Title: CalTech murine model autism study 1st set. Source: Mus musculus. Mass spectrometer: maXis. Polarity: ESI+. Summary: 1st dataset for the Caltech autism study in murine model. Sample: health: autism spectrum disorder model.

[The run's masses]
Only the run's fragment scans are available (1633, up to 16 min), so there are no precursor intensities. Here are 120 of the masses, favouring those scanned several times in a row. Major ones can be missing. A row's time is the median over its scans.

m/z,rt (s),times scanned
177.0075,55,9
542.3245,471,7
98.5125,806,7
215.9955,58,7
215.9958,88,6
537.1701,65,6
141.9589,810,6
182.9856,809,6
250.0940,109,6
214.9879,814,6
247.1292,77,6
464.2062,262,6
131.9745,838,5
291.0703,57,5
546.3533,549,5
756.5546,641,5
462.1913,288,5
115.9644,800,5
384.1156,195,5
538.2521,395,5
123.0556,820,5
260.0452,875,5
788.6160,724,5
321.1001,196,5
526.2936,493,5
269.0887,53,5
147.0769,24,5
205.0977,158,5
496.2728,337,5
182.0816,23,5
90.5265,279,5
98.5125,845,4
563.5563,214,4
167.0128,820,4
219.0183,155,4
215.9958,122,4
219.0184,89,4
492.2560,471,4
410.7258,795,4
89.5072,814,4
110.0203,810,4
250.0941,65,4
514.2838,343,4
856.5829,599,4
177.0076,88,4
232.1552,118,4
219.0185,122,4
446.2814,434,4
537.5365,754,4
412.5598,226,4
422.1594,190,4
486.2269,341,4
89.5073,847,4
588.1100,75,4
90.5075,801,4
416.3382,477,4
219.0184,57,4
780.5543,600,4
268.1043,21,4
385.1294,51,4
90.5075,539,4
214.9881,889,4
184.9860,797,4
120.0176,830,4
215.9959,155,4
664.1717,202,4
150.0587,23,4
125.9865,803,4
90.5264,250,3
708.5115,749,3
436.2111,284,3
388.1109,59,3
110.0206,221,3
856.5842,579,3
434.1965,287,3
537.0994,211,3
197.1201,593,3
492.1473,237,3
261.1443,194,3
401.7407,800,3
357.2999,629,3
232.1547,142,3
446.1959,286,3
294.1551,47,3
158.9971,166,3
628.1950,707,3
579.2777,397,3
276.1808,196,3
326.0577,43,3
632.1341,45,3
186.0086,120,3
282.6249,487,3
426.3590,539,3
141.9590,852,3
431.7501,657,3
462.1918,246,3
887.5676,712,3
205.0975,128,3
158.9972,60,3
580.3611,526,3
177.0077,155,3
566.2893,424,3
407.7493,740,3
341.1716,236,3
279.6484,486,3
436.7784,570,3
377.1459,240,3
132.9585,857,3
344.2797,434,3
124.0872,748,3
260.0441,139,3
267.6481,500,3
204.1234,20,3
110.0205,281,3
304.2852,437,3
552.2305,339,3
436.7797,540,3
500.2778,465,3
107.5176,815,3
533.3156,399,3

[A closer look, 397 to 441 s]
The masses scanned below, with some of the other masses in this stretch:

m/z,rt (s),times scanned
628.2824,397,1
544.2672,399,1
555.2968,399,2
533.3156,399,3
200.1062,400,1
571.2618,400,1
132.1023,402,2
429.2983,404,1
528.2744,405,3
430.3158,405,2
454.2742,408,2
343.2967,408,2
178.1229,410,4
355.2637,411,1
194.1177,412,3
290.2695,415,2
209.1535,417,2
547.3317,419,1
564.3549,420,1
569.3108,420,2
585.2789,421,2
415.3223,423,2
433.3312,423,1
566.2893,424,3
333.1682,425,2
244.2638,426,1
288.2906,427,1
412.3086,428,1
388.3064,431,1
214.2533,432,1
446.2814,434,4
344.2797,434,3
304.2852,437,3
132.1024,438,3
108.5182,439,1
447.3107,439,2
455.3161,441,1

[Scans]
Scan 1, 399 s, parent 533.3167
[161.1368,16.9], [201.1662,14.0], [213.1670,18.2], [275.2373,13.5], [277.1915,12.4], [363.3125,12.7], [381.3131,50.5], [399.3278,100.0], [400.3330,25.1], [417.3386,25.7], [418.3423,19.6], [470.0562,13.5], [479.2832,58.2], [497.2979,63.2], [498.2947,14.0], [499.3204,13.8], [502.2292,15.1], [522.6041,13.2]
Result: Mass differences fit 3 H2O to 479.2832. Ion formula C27H49O8S+; adduct and structure open. A better scan would help confirm this.

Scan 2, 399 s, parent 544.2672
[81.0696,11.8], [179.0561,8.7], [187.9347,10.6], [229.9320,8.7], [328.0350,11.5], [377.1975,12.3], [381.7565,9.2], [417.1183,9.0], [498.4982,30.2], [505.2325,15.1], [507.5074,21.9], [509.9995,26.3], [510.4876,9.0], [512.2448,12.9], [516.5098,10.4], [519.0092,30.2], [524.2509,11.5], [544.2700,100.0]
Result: Small ions: 81.0696 C6H9+.

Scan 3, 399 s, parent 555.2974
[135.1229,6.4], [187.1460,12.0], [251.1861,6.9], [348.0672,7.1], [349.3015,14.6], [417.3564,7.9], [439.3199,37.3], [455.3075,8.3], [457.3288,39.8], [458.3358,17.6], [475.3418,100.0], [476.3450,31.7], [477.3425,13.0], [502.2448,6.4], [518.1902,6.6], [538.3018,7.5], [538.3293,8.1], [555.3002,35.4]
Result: Mass differences fit SO3 to 475.3418. Ion formula C27H48NaO8S+; adduct and structure open.

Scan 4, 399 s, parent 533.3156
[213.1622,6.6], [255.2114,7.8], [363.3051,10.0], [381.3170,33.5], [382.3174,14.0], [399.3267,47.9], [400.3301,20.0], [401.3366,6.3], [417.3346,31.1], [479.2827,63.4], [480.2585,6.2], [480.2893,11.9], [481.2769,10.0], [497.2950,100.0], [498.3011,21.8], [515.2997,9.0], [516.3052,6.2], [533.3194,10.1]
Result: Mass differences fit 2 H2O to 497.2950, 3 H2O to 479.2827. [M+H]+ of C27H48O8S; a weak lead is 5b-Cyprinol sulfate, CC(CCCC(CO)COS(=O)(=O)O)C1CCC2C3C(O)CC4CC(O)CCC4(C)C3CC(O)C12C or something close to it. Confidence 0.66. Class: Steroids and steroid derivatives.

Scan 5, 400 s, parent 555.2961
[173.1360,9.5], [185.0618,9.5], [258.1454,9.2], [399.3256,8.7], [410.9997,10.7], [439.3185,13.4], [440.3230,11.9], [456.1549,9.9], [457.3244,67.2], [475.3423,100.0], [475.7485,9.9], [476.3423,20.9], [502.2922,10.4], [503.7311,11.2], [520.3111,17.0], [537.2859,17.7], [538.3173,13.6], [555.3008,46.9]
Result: Appears at about the same time as scan 4, and together they fit one molecule, C27H48O8S, as [M+H]+ there and [M+Na]+ here. So this ion is probably C27H48NaO8S+.

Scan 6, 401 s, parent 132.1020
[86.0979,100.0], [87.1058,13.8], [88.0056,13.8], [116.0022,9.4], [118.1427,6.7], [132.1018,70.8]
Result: Ion formula C6H14NO2+; adduct and structure open.

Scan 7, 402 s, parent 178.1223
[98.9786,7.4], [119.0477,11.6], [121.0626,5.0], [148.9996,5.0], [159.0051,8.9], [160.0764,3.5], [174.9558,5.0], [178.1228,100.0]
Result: Mass differences fit C3H9N to 119.0477. Ion formula probably C11H16NO+.

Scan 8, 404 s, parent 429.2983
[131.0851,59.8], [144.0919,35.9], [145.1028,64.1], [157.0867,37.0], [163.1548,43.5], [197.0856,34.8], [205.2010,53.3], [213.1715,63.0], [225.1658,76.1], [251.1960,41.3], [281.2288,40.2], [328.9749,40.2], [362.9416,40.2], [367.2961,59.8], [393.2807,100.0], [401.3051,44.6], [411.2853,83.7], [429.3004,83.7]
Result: Mass differences fit H2O to 411.2853. Ion formula probably C27H41O4+. Much of the strong signal is not assigned to this ion.

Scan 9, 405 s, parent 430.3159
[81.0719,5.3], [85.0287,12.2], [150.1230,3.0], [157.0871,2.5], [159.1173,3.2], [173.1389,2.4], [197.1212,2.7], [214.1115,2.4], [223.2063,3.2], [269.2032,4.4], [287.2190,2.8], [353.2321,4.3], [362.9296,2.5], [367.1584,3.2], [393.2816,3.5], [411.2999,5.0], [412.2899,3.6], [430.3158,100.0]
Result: Small ions: 159.1173 C12H15+, 85.0287 C4H5O2+.

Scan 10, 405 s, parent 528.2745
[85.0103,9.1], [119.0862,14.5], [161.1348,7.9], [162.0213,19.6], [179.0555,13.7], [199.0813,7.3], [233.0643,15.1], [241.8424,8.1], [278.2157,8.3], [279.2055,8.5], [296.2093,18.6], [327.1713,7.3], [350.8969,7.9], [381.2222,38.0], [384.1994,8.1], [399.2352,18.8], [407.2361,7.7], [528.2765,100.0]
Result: Small ions: 119.0862 C9H11+.

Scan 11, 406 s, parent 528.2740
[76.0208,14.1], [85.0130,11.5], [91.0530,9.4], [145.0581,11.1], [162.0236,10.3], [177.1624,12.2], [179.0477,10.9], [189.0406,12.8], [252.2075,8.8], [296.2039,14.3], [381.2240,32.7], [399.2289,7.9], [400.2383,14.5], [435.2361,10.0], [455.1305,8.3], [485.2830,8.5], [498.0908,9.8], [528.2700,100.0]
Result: Mass differences fit C5H7NO3 to 399.2289.

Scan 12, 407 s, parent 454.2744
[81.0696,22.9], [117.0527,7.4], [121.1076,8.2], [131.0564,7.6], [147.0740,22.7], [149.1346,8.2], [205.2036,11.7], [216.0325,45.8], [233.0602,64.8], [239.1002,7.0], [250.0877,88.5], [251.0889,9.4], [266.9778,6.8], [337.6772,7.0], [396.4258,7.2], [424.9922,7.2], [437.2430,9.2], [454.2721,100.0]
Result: Small ions: 81.0696 C6H9+.

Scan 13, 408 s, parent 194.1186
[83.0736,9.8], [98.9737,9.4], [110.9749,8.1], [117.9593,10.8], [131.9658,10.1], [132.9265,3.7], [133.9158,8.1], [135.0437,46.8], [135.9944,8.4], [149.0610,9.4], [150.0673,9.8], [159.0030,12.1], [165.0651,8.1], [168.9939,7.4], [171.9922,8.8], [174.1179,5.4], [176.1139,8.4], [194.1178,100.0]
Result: Mass differences fit C2H7N to 149.0610, C3H9N to 135.0437. Ion formula C11H16NO2+; adduct and structure open. A better scan would help confirm this.

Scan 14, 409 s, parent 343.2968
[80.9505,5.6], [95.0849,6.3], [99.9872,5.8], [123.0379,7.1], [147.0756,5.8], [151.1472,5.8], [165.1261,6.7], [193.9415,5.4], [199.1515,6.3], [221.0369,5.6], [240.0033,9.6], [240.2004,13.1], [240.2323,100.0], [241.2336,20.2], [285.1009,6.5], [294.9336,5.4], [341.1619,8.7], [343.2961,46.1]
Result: Ion formula probably C19H39N2O3+. Confidence 0.88.

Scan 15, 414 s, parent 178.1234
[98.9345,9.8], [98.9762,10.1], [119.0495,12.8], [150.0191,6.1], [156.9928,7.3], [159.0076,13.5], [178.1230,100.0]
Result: Mass differences fit C3H9N to 119.0495. Ion formula probably C11H16NO+. A better scan would help confirm this.

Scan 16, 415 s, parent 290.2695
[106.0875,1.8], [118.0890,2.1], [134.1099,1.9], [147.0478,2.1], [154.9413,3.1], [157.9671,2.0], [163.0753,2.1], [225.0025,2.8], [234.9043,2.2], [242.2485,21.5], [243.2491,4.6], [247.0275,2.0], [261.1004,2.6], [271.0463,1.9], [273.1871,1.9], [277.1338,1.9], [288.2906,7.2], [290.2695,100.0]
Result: Ion formula probably C16H36NO3+. A better scan would help confirm this.

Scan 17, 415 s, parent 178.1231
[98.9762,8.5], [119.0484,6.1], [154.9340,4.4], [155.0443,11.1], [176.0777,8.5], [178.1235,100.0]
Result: Mass differences fit C3H9N to 119.0484. Ion formula probably C11H16NO+. A better scan would help confirm this.

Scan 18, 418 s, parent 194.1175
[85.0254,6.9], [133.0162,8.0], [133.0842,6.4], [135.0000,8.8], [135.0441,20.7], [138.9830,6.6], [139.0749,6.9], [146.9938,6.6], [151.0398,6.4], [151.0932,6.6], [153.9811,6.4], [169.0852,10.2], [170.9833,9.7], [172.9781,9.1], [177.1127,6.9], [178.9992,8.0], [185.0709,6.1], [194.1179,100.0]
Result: Mass differences fit C3H9N to 135.0441. Ion formula probably C11H16NO2+.

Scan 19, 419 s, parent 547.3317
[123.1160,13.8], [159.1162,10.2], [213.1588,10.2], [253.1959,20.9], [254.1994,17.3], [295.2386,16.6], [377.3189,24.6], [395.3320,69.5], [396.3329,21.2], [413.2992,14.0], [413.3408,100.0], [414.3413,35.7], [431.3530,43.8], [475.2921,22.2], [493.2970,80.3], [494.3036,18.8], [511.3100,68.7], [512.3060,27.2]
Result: Ion C28H51O8S+, likely [M+H]+ of C28H50O8S; structure open. Confidence 0.92.

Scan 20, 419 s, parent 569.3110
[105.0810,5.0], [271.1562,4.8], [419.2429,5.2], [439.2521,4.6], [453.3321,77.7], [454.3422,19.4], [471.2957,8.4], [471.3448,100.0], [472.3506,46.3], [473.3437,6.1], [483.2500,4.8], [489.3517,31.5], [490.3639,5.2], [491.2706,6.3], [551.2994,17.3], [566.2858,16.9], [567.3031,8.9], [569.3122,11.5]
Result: Appears at about the same time as scan 19, and the two masses fit one molecule, C28H50O8S, as [M+H]+ there and [M+Na]+ here. That would make the ion C28H50NaO8S+.

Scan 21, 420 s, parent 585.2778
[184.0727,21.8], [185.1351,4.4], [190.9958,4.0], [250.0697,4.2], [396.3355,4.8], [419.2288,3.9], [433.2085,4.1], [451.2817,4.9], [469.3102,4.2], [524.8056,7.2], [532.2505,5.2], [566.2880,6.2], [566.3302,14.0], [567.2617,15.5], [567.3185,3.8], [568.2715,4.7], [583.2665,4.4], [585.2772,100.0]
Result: Unknown.

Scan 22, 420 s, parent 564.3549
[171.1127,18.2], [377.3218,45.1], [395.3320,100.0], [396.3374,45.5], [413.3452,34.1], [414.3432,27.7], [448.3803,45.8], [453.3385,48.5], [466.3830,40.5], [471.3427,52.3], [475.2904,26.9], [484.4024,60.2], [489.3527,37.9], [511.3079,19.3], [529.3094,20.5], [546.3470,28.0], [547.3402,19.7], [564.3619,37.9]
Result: Elutes with scan 19, and the two masses fit one molecule, C28H50O8S, as [M+H]+ there and [M+NH4]+ here. That would make the ion C28H54NO8S+.

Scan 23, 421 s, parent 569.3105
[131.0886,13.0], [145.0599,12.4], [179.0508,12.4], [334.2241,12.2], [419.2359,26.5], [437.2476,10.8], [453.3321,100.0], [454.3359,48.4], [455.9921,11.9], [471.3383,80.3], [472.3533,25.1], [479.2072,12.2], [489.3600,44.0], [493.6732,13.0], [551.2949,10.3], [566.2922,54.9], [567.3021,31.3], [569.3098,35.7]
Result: Appears at about the same time as scan 19, and the two masses fit one molecule, C28H50O8S, as [M+H]+ there and [M+Na]+ here. That would make the ion C28H50NaO8S+.

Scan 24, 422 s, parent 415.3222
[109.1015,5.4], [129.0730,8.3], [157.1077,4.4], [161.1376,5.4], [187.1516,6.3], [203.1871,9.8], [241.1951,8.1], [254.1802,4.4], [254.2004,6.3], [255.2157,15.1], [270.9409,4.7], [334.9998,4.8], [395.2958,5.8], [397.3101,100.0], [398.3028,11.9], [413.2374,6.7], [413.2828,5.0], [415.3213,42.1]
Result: Mass differences fit H2O to 397.3101. Ion formula probably C27H43O3+. Confidence 0.58.

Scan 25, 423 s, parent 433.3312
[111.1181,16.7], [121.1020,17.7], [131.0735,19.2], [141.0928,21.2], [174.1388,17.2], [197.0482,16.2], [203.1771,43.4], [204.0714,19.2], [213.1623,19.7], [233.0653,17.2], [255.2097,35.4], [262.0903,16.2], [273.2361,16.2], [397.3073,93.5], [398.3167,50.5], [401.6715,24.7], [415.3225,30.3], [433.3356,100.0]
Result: Mass differences fit 2 H2O to 397.3073.

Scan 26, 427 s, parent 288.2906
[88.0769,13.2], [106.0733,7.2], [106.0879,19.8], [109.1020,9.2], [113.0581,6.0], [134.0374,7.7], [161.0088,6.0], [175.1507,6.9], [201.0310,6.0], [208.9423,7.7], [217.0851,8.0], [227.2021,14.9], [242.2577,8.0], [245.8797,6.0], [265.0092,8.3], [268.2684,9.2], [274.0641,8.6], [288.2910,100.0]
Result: Ion formula probably C17H38NO2+. A better scan would help confirm this.

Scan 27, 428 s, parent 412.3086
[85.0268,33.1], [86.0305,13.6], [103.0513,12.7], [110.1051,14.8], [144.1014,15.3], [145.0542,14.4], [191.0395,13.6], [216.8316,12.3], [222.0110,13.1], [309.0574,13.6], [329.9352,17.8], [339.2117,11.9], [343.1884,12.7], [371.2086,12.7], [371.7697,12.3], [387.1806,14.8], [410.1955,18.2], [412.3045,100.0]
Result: Ion formula probably C23H42NO5+. A better scan would help confirm this. Much of the strong signal is not assigned to this ion.

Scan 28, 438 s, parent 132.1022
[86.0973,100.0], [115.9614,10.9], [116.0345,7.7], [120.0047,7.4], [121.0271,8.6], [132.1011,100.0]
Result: Ion C6H14NO2+, likely [M+H]+ of C6H13NO2; structure open. Confidence 0.97.
Structure candidates for C6H13NO2 [M+H]+, most likely first: 0.27 Isoleucine, CCC(C)C(N)C(=O)O; 0.05 Leucine, CC(C)CC(N)C(=O)O; 0.68 something else

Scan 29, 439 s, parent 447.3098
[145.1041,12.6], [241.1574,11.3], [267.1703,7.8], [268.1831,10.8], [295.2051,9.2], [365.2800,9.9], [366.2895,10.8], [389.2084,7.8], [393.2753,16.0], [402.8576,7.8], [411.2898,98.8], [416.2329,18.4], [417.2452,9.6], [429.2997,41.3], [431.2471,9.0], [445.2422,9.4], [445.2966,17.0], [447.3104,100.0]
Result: Ion formula C27H43O5+; adduct and structure open. Confidence 0.95.
Structure candidates for C27H42O5 [M+H]+, most likely first: 0.22 CC(CCC(=O)O)C1CCC2(C)C3C(=O)CC4C(C)(C)C(O)CCC4(C)C3C(=O)CC12C; 0.78 something else

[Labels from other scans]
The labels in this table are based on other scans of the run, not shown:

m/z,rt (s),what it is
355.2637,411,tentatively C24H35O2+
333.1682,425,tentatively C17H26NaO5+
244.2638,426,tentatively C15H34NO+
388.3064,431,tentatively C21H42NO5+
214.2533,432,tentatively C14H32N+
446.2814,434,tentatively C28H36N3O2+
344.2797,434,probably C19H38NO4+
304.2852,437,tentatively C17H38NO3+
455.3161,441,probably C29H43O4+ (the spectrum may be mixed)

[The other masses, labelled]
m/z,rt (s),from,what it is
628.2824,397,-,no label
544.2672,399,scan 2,no label
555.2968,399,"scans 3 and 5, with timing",probably [M+Na]+ of the molecule that gives 533.3156 (tentatively 5b-Cyprinol sulfate or an isomer)
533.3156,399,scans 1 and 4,"tentatively 5b-Cyprinol sulfate or an isomer, C27H48O8S [M+H]+"
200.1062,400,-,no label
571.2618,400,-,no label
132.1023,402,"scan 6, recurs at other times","probably C6H14NO2+ (perhaps background, or a peak's tail)"
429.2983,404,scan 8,tentatively C27H41O4+ (the spectrum may be mixed)
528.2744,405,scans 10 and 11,no label
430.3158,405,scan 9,no label
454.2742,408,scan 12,no label
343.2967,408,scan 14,tentatively C19H39N2O3+
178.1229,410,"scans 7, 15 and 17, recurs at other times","tentatively C11H16NO+ (perhaps background, or a peak's tail)"
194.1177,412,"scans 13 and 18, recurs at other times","probably C11H16NO2+ (perhaps background, or a peak's tail)"
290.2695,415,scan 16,tentatively C16H36NO3+
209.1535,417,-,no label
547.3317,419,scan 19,probably C28H50O8S [M+H]+
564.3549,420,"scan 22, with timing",probably [M+NH4]+ of the molecule that gives 547.3317 (C28H50O8S)
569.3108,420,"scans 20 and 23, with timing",probably [M+Na]+ of the molecule that gives 547.3317 (C28H50O8S)
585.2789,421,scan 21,no label
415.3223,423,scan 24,tentatively C27H43O3+
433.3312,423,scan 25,no label
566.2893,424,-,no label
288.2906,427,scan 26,tentatively C17H38NO2+
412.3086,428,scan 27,tentatively C23H42NO5+ (the spectrum may be mixed)
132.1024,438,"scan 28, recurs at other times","probably C6H13NO2 [M+H]+ (perhaps background, or a peak's tail)"
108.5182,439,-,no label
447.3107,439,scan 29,C27H43O5+

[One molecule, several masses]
- At 399 s, 2 masses probably come from one molecule, tentatively 5b-Cyprinol sulfate or an isomer (C27H48O8S): 533.3156 [M+H]+ and 555.2968 [M+Na]+.
- At 419 s, 3 masses probably come from one molecule, C28H50O8S: 547.3317 [M+H]+, 569.3108 [M+Na]+ and 564.3549 [M+NH4]+.